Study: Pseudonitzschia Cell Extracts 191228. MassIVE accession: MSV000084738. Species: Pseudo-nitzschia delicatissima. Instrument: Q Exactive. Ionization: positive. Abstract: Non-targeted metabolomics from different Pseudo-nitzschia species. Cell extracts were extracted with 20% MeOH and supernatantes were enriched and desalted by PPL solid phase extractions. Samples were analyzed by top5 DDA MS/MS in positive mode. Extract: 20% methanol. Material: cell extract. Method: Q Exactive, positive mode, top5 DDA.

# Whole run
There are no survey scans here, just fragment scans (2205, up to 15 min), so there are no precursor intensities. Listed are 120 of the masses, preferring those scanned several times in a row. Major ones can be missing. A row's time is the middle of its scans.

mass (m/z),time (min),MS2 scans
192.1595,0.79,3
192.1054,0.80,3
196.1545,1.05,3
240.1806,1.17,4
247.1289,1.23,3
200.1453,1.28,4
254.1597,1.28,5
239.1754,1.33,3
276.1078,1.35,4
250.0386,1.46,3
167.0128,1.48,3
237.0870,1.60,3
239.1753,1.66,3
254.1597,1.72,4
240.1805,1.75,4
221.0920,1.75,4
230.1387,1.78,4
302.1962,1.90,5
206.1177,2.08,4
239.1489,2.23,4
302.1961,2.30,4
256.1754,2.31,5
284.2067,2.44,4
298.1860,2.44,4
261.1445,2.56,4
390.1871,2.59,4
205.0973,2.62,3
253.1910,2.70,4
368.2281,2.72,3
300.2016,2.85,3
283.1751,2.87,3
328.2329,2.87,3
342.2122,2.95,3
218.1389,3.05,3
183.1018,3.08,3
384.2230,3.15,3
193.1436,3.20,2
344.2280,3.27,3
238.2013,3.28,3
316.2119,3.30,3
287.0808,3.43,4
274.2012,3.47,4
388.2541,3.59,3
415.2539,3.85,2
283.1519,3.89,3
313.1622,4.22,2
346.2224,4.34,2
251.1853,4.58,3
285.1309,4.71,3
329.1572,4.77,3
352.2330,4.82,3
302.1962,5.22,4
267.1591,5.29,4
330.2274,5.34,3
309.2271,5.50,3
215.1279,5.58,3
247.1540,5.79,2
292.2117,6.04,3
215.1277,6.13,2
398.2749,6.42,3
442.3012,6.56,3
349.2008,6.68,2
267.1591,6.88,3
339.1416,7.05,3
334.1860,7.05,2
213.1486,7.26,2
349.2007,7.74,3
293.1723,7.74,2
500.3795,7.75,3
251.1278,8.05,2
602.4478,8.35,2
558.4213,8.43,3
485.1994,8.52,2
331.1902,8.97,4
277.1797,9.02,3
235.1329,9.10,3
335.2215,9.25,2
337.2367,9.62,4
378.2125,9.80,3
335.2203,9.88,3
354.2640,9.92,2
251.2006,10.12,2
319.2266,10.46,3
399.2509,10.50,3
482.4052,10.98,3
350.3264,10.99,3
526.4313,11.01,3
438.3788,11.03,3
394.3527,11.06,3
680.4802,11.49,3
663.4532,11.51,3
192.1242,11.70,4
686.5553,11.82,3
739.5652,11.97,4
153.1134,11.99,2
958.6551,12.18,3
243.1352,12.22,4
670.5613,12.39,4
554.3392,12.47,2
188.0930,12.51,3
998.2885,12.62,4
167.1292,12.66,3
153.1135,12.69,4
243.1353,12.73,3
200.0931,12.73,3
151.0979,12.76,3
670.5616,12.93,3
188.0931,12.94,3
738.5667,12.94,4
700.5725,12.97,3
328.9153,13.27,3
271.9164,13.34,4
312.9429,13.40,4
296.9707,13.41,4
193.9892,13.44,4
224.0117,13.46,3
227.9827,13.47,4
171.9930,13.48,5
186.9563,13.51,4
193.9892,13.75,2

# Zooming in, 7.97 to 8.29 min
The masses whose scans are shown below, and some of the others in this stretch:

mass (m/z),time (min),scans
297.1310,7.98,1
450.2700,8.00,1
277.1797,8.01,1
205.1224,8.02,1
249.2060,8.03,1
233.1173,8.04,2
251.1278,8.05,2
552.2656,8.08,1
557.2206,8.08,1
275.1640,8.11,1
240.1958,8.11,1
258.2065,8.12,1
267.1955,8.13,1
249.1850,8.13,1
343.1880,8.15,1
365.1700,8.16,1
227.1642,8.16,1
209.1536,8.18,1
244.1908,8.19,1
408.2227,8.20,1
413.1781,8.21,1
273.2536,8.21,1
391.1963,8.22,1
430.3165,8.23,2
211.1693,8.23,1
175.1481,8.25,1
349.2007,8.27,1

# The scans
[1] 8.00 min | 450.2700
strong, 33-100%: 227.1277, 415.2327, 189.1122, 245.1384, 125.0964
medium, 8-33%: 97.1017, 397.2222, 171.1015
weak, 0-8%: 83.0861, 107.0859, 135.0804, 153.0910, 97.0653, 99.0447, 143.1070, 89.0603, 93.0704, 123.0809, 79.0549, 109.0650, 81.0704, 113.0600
Best ion formula, uncertain: C21H40NO9+.
Annotated peaks:
- 415.2327 C21H35O8+ loss of H2O + NH3
- 397.2222 C21H33O7+ loss of 2 H2O + NH3
- 245.1384 C12H21O5+
- 227.1277 C12H19O4+
- 189.1122 C9H17O4+
- 171.1015 C9H15O3+
- 153.0910 C9H13O2+
- 135.0804 C9H11O+
- 125.0964 C8H13O+
- 107.0859 C8H11+
- 97.1017 C7H13+
- 97.0653 C6H9O+
- 83.0861 C6H11+

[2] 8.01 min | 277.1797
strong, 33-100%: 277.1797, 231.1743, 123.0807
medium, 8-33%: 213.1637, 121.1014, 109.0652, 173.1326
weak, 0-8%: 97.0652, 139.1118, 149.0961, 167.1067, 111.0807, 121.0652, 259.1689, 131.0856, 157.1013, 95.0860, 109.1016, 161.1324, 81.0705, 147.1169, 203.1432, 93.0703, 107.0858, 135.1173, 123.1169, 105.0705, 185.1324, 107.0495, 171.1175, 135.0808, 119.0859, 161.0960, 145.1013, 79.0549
Tentatively 13-Keto-8(14)-Podocarpen-18-oic acid, CC1(C(=O)O)CCCC2(C)C3CCC(=O)C=C3CCC12 (C17H24O3, [M+H]+).
Possible structures for C17H24O3 [M+H]+ (probability):
- 61% 13-Keto-8(14)-Podocarpen-18-oic acid, CC1(C(=O)O)CCCC2(C)C3CCC(=O)C=C3CCC12
- 4% CC1(C(=O)O)CCC2C(CCC3=CC(=O)CCC32C)C1
- 3% CC(C)=C1CC(C)(C(=O)O)C23CCCC12CC(=O)CC3
- 32% something else
Annotated peaks:
- 277.1797 C17H25O3+ precursor
- 231.1743 C16H23O+ loss of CH2O2
- 213.1637 C16H21+ loss of CH2O2 + H2O
- 203.1432 C14H19O+ loss of C3H6O2
- 173.1326 C13H17+
- 167.1067 C10H15O2+
- 161.1324 C12H17+
- 157.1013 C12H13+
- 149.0961 C10H13O+
- 147.1169 C11H15+
- 139.1118 C9H15O+
- 131.0856 C10H11+
- 123.0807 C8H11O+
- 121.1014 C9H13+
- 121.0652 C8H9O+
- 111.0807 C7H11O+
- 109.1016 C8H13+
- 109.0652 C7H9O+
- 107.0858 C8H11+
- 97.0652 C6H9O+
- 95.0860 C7H11+
- 93.0703 C7H9+
- 81.0705 C6H9+

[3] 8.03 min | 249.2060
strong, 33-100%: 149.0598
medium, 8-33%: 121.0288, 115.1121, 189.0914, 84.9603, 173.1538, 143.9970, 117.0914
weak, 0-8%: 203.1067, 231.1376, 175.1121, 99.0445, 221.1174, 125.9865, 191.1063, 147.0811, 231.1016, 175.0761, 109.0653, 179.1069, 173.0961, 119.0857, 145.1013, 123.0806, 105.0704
C13H29O4+; most likely C13H28O4 as [M+H]+. No structure assigned. Much of the strong signal is not assigned to this ion.

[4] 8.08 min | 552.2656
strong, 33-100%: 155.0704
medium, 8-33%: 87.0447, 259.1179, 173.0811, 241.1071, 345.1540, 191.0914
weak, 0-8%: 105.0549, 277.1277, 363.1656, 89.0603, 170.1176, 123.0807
Likely CC(O)CC(=O)OC(C)CC(=O)OC(C)CC(=O)OC(C)CC(=O)OC(C)CC(=O)OC(C)CC(=O)O (C24H38O13, [M+NH4]+). Likely class: Carboxylic acids and derivatives.
Possible structures for C24H38O13 [M+NH4]+ (probability):
- 76% CC(O)CC(=O)OC(C)CC(=O)OC(C)CC(=O)OC(C)CC(=O)OC(C)CC(=O)OC(C)CC(=O)O
- 24% something else
Annotated peaks:
- 363.1656 C16H27O9+
- 259.1179 C12H19O6+
- 241.1071 C12H17O5+
- 191.0914 C8H15O5+
- 173.0811 C8H13O4+
- 155.0704 C8H11O3+
- 105.0549 C4H9O3+
- 87.0447 C4H7O2+

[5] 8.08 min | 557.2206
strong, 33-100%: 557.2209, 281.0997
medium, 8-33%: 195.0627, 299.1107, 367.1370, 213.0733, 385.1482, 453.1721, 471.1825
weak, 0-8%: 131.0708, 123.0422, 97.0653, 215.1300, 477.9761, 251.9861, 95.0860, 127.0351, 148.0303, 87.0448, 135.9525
Comes out with scan 4, and the two masses fit one molecule, C24H38O13, as [M+NH4]+ there and [M+Na]+ here. Likely CC(O)CC(=O)OC(C)CC(=O)OC(C)CC(=O)OC(C)CC(=O)OC(C)CC(=O)OC(C)CC(=O)O (C24H38O13, [M+Na]+). Likely class: Carboxylic acids and derivatives.
Possible structures for C24H38O13 [M+Na]+ (probability):
- 79% CC(O)CC(=O)OC(C)CC(=O)OC(C)CC(=O)OC(C)CC(=O)OC(C)CC(=O)OC(C)CC(=O)O
- 21% something else
Annotated peaks:
- 557.2209 C24H38NaO13+ precursor
- 385.1482 C16H26NaO9+
- 367.1370 C16H24NaO8+
- 299.1107 C12H20NaO7+
- 281.0997 C12H18NaO6+
- 213.0733 C8H14NaO5+
- 195.0627 C8H12NaO4+
- 131.0708 C6H11O3+ from *C(C)OC(=O)CC(C)O
- 123.0422 C5H8NaO2+
- 97.0653 C6H9O+
- 95.0860 C7H11+
- 87.0448 C4H7O2+

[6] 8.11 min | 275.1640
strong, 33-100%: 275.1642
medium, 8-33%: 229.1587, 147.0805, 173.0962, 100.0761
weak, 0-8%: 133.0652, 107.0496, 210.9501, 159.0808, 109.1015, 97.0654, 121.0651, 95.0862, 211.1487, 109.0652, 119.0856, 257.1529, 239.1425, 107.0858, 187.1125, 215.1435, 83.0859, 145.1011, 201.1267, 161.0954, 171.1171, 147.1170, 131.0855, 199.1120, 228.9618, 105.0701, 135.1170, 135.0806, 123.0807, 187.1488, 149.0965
Tentatively Podocarpic acid, CC1(C(=O)O)CCCC2(C)c3cc(O)ccc3CCC12 (C17H22O3, [M+H]+).
Possible structures for C17H22O3 [M+H]+ (probability):
- 60% Podocarpic acid, CC1(C(=O)O)CCCC2(C)c3cc(O)ccc3CCC12
- 9% 13-Hydroxy-8,11,13-podocarpatrien-18-oic acid, CC1(C(=O)O)CCCC2(C)c3ccc(O)cc3CCC12
- 7% CC12CCC(=O)C=C1CCC1C2=CCCC1(C)C(=O)O
- 24% something else
Annotated peaks:
- 275.1642 C17H23O3+ precursor
- 229.1587 C16H21O+ loss of CH2O2
- 215.1435 C15H19O+ loss of C2H4O2
- 211.1487 C16H19+ loss of CH2O2 + H2O
- 199.1120 C14H15O+ loss of C3H8O2
- 187.1488 C14H19+ loss of C3H4O3
- 187.1125 C13H15O+ loss of C4H8O2
- 173.0962 C12H13O+
- 171.1171 C13H15+
- 159.0808 C11H11O+
- 149.0965 C10H13O+
- 147.1170 C11H15+
- 147.0805 C10H11O+
- 145.1011 C11H13+
- 135.1170 C10H15+
- 135.0806 C9H11O+
- 133.0652 C9H9O+
- 131.0855 C10H11+
- 123.0807 C8H11O+
- 121.0651 C8H9O+
- 119.0856 C9H11+
- 109.1015 C8H13+
- 109.0652 C7H9O+
- 107.0858 C8H11+
- 107.0496 C7H7O+
- 105.0701 C8H9+
- 97.0654 C6H9O+
- 95.0862 C7H11+
- 83.0859 C6H11+

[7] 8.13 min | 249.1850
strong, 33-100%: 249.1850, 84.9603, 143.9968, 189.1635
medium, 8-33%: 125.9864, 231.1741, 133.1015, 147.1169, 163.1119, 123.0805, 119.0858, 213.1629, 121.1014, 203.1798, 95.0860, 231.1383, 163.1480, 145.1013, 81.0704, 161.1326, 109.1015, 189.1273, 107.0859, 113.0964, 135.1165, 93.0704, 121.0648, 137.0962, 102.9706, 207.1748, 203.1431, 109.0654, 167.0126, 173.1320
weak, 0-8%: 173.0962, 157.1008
The ion is C16H25O2+.
Annotated peaks:
- 249.1850 C16H25O2+ precursor
- 231.1741 C16H23O+ loss of H2O
- 207.1748 C14H23O+ loss of C2H2O
- 203.1798 C15H23+ loss of CH2O2
- 203.1431 C14H19O+ loss of C2H6O
- 189.1635 C14H21+ loss of C2H4O2
- 189.1273 C13H17O+ loss of C3H8O
- 173.1320 C13H17+ loss of C3H8O2
- 163.1480 C12H19+ loss of C4H6O2
- 163.1119 C11H15O+ loss of C5H10O
- 161.1326 C12H17+ loss of C4H8O2
- 147.1169 C11H15+
- 145.1013 C11H13+
- 137.0962 C9H13O+
- 135.1165 C10H15+
- 133.1015 C10H13+
- 123.0805 C8H11O+
- 121.1014 C9H13+
- 121.0648 C8H9O+
- 119.0858 C9H11+
- 113.0964 C7H13O+
- 109.1015 C8H13+
- 109.0654 C7H9O+
- 107.0859 C8H11+
- 95.0860 C7H11+
- 93.0704 C7H9+
- 81.0704 C6H9+

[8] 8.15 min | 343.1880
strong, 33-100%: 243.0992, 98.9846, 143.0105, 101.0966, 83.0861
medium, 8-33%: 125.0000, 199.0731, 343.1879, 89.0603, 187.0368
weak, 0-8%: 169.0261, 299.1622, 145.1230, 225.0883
Tentatively bis(2-butoxyethyl) 2-hydroxyethyl phosphate, CCCCOCCOP(=O)(OCCO)OCCOCCCC (C14H31O7P, [M+H]+). Likely class: Organic phosphoric acids and derivatives.
Possible structures for C14H31O7P [M+H]+ (probability):
- 63% bis(2-butoxyethyl) 2-hydroxyethyl phosphate, CCCCOCCOP(=O)(OCCO)OCCOCCCC
- 5% CCCCOCCOCCOP(=O)(O)OCCOCCCC (in silico)
- 32% something else
Annotated peaks:
- 343.1879 C14H32O7P+ precursor
- 243.0992 C8H20O6P+
- 199.0731 C6H16O5P+
- 187.0368 C4H12O6P+
- 169.0261 C4H10O5P+
- 143.0105 C2H8O5P+
- 125.0000 C2H6O4P+
- 101.0966 C6H13O+
- 98.9846 H4O4P+
- 89.0603 C4H9O2+
- 83.0861 C6H11+

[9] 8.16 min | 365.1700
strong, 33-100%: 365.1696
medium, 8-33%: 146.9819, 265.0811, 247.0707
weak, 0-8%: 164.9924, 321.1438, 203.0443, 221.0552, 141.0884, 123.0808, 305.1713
Appears at about the same time as scan 8, and the two masses fit one molecule, C14H31O7P, as [M+H]+ there and [M+Na]+ here. Likely bis(2-butoxyethyl) 2-hydroxyethyl phosphate, CCCCOCCOP(=O)(OCCO)OCCOCCCC (C14H31O7P, [M+Na]+). Likely class: Organic phosphoric acids and derivatives.
Possible structures for C14H31O7P [M+Na]+ (probability):
- 74% bis(2-butoxyethyl) 2-hydroxyethyl phosphate, CCCCOCCOP(=O)(OCCO)OCCOCCCC
- 26% something else
Annotated peaks:
- 365.1696 C14H31NaO7P+ precursor
- 321.1438 C12H27NaO6P+ loss of C2H4O
- 265.0811 C8H19NaO6P+
- 247.0707 C8H17NaO5P+
- 221.0552 C6H15NaO5P+
- 203.0443 C6H13NaO4P+
- 164.9924 C2H7NaO5P+
- 146.9819 C2H5NaO4P+
- 141.0884 C6H14NaO2+

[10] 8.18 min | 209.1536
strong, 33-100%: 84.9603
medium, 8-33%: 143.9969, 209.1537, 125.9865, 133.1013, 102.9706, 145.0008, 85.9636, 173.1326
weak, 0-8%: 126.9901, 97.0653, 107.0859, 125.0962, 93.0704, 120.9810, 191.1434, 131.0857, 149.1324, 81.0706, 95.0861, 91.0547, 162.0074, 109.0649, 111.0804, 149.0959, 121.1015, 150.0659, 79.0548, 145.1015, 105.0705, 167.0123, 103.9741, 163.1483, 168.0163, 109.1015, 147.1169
The ion is C13H21O2+. Another ion of the same compound would help confirm this. Much of the strong signal is not assigned to this ion.

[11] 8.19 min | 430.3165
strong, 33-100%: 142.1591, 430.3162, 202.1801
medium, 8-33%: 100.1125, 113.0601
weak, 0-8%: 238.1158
Ranked ion formulas (unconfirmed): C23H44NO6+, score 0.81. If C23H44NO6+: assigned product ions: 202.1801 C11H24NO2+, 142.1591 C9H20N+, 113.0601 C6H9O2+, 100.1125 C6H14N+. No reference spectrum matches.

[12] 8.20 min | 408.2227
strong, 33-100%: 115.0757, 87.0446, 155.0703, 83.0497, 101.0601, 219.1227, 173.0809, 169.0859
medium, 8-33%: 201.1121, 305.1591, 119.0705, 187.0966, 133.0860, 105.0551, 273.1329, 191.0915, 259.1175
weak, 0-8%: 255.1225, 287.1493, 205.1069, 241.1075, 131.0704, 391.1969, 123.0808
C18H34NO9+; most likely C18H30O9 as [M+NH4]+. No structure assigned.
Annotated peaks:
- 287.1493 C14H23O6+
- 259.1175 C12H19O6+
- 219.1227 C10H19O5+
- 205.1069 C9H17O5+
- 201.1121 C10H17O4+
- 191.0915 C8H15O5+
- 187.0966 C9H15O4+
- 173.0809 C8H13O4+
- 169.0859 C9H13O3+
- 155.0703 C8H11O3+
- 133.0860 C6H13O3+
- 119.0705 C5H11O3+
- 115.0757 C6H11O2+
- 105.0551 C4H9O3+
- 101.0601 C5H9O2+
- 87.0446 C4H7O2+
- 83.0497 C5H7O+

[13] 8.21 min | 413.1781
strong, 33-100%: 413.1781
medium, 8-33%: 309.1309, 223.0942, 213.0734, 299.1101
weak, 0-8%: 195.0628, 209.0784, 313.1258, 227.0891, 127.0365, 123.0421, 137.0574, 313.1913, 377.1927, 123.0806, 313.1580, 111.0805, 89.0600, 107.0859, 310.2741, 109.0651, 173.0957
Comes out with scan 12, and together they fit one molecule, C18H30O9, as [M+NH4]+ there and [M+Na]+ here. That would make the ion C18H30NaO9+.
Possible structures for C18H30O9 [M+Na]+ (probability):
- 19% CCOC(=O)CC(C)OC(=O)CC(C)OC(=O)CC(C)OC(=O)CC(C)O (in silico)
- 81% something else
Annotated peaks:
- 413.1781 C18H30NaO9+ precursor
- 313.1258 C13H22NaO7+
- 309.1309 C14H22NaO6+
- 299.1101 C12H20NaO7+
- 227.0891 C9H16NaO5+
- 223.0942 C10H16NaO4+
- 213.0734 C8H14NaO5+
- 209.0784 C9H14NaO4+
- 195.0628 C8H12NaO4+
- 127.0365 C4H8NaO3+
- 123.0421 C5H8NaO2+

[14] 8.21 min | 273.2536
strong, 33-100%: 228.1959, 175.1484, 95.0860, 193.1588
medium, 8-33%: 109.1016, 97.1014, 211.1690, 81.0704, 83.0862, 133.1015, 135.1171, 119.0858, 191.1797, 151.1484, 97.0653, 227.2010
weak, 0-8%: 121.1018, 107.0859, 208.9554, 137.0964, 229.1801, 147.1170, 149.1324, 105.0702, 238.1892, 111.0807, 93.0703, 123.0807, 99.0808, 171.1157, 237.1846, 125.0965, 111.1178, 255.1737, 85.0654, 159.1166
Losses from the precursor: C2H7N to 228.1959. Small ions: 151.1484 C11H19+, 97.1014 C7H13+, 83.0862 C6H11+. Ranked ion formulas (unconfirmed): C15H33N2O2+, score 0.25. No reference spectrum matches.

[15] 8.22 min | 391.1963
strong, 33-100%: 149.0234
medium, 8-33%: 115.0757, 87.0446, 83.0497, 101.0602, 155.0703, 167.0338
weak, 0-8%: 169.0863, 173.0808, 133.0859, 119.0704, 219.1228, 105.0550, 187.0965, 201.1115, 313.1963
Appears at about the same time as scan 12, and the two masses fit one molecule, C18H30O9, as [M+NH4]+ there and [M+H]+ here. That would make the ion C18H31O9+.
Annotated peaks:
- 173.0808 C8H13O4+
- 169.0863 C9H13O3+
- 167.0338 C8H7O4+
- 155.0703 C8H11O3+
- 149.0234 C8H5O3+
- 133.0859 C6H13O3+
- 119.0704 C5H11O3+
- 115.0757 C6H11O2+
- 101.0602 C5H9O2+
- 87.0446 C4H7O2+
- 83.0497 C5H7O+

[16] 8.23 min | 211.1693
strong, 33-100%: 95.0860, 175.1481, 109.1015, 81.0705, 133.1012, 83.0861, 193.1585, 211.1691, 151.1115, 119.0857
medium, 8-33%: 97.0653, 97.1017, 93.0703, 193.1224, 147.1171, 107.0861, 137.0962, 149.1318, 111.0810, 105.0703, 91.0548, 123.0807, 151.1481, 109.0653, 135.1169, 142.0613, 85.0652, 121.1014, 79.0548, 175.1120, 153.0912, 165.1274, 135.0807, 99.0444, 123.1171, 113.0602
The ion is C13H23O2+.
Annotated peaks:
- 211.1691 C13H23O2+ precursor
- 193.1585 C13H21O+ loss of H2O
- 175.1481 C13H19+ loss of 2 H2O
- 165.1274 C11H17O+ loss of C2H6O
- 153.0912 C9H13O2+ loss of C4H10
- 151.1481 C11H19+ loss of C2H4O2
- 151.1115 C10H15O+ loss of C3H8O
- 149.1318 C11H17+ loss of C2H6O2
- 147.1171 C11H15+
- 137.0962 C9H13O+ loss of C4H10O
- 135.1169 C10H15+ loss of C3H8O2
- 133.1012 C10H13+
- 123.1171 C9H15+ loss of C4H8O2
- 123.0807 C8H11O+ loss of C5H12O
- 121.1014 C9H13+ loss of C4H10O2
- 113.0602 C6H9O2+ loss of C7H14
- 111.0810 C7H11O+
- 109.1015 C8H13+
- 109.0653 C7H9O+
- 107.0861 C8H11+
- 105.0703 C8H9+
- 99.0444 C5H7O2+
- 97.1017 C7H13+
- 97.0653 C6H9O+
- 95.0860 C7H11+
- 93.0703 C7H9+
- 91.0548 C7H7+
- 85.0652 C5H9O+
- 83.0861 C6H11+
- 81.0705 C6H9+
- 79.0548 C6H7+

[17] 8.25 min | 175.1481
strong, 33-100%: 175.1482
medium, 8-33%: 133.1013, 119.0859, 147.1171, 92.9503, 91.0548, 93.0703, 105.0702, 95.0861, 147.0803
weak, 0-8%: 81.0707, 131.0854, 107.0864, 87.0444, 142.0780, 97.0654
The ion is C13H19+.
Annotated peaks:
- 175.1482 C13H19+ precursor
- 147.1171 C11H15+ loss of C2H4
- 133.1013 C10H13+ loss of C3H6
- 131.0854 C10H11+ loss of C3H8
- 119.0859 C9H11+ loss of C4H8
- 107.0864 C8H11+ loss of C5H8
- 105.0702 C8H9+ loss of C5H10
- 95.0861 C7H11+ loss of C6H8
- 93.0703 C7H9+ loss of C6H10
- 91.0548 C7H7+ loss of C6H12
- 81.0707 C6H9+ loss of C7H10

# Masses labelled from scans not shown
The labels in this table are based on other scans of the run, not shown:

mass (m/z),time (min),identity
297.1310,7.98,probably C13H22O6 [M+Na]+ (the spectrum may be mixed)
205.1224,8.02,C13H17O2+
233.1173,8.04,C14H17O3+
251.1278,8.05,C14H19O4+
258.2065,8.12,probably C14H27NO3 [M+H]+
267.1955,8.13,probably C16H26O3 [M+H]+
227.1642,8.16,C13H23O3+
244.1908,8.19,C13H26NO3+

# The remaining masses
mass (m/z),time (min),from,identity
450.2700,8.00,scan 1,tentatively C21H40NO9+
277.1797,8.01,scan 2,"tentatively 13-Keto-8(14)-Podocarpen-18-oic acid, C17H24O3 [M+H]+"
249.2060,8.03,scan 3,probably C13H28O4 [M+H]+ (the spectrum may be mixed)
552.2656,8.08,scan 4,"likely CC(O)CC(=O)OC(C)CC(=O)OC(C)CC(=O)OC(C)CC(=O)OC(C)CC(=O)OC(C)CC(=O)O, C24H38O13 [M+NH4]+, usually a lab contaminant"
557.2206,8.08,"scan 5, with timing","probably [M+Na]+ of the molecule that gives 552.2656 (C24H38O13), usually a lab contaminant"
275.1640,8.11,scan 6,"tentatively Podocarpic acid, C17H22O3 [M+H]+"
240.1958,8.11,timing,probably [M+H-H2O]+ of the molecule that gives 258.2065 (C14H27NO3)
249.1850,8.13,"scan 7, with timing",probably [M+H-H2O]+ of the molecule that gives 267.1955 (C16H26O3)
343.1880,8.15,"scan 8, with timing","probably [M+H]+ of the molecule that gives 365.1700 (likely bis(2-butoxyethyl) 2-hydroxyethyl phosphate), usually a lab contaminant"
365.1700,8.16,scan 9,"likely bis(2-butoxyethyl) 2-hydroxyethyl phosphate, C14H31O7P [M+Na]+, usually a lab contaminant"
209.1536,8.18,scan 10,probably C13H21O2+ (the spectrum may be mixed)
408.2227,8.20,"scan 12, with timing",probably [M+NH4]+ of the molecule that gives 391.1963 (C18H30O9)
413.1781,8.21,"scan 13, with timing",probably [M+Na]+ of the molecule that gives 391.1963 (C18H30O9)
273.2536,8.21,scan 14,unassigned
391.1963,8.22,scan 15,probably C18H30O9 [M+H]+
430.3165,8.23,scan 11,unassigned
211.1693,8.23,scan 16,C13H23O2+
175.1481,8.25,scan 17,C13H19+
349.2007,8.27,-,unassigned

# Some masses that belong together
- At 8.08 min, 2 masses probably come from one molecule, likely CC(O)CC(=O)OC(C)CC(=O)OC(C)CC(=O)OC(C)CC(=O)OC(C)CC(=O)OC(C)CC(=O)O (C24H38O13), usually a lab contaminant: 552.2656 [M+NH4]+ and 557.2206 [M+Na]+.
- At 8.12 min, 2 masses probably come from one molecule, C14H27NO3: 258.2065 [M+H]+ and 240.1958 [M+H-H2O]+.
- At 8.13 min, 2 masses probably come from one molecule, C16H26O3: 267.1955 [M+H]+ and 249.1850 [M+H-H2O]+.
- At 8.16 min, 2 masses probably come from one molecule, likely bis(2-butoxyethyl) 2-hydroxyethyl phosphate (C14H31O7P), usually a lab contaminant: 365.1700 [M+Na]+ and 343.1880 [M+H]+.
- At 8.22 min, 3 masses probably come from one molecule, C18H30O9: 391.1963 [M+H]+, 413.1781 [M+Na]+ and 408.2227 [M+NH4]+.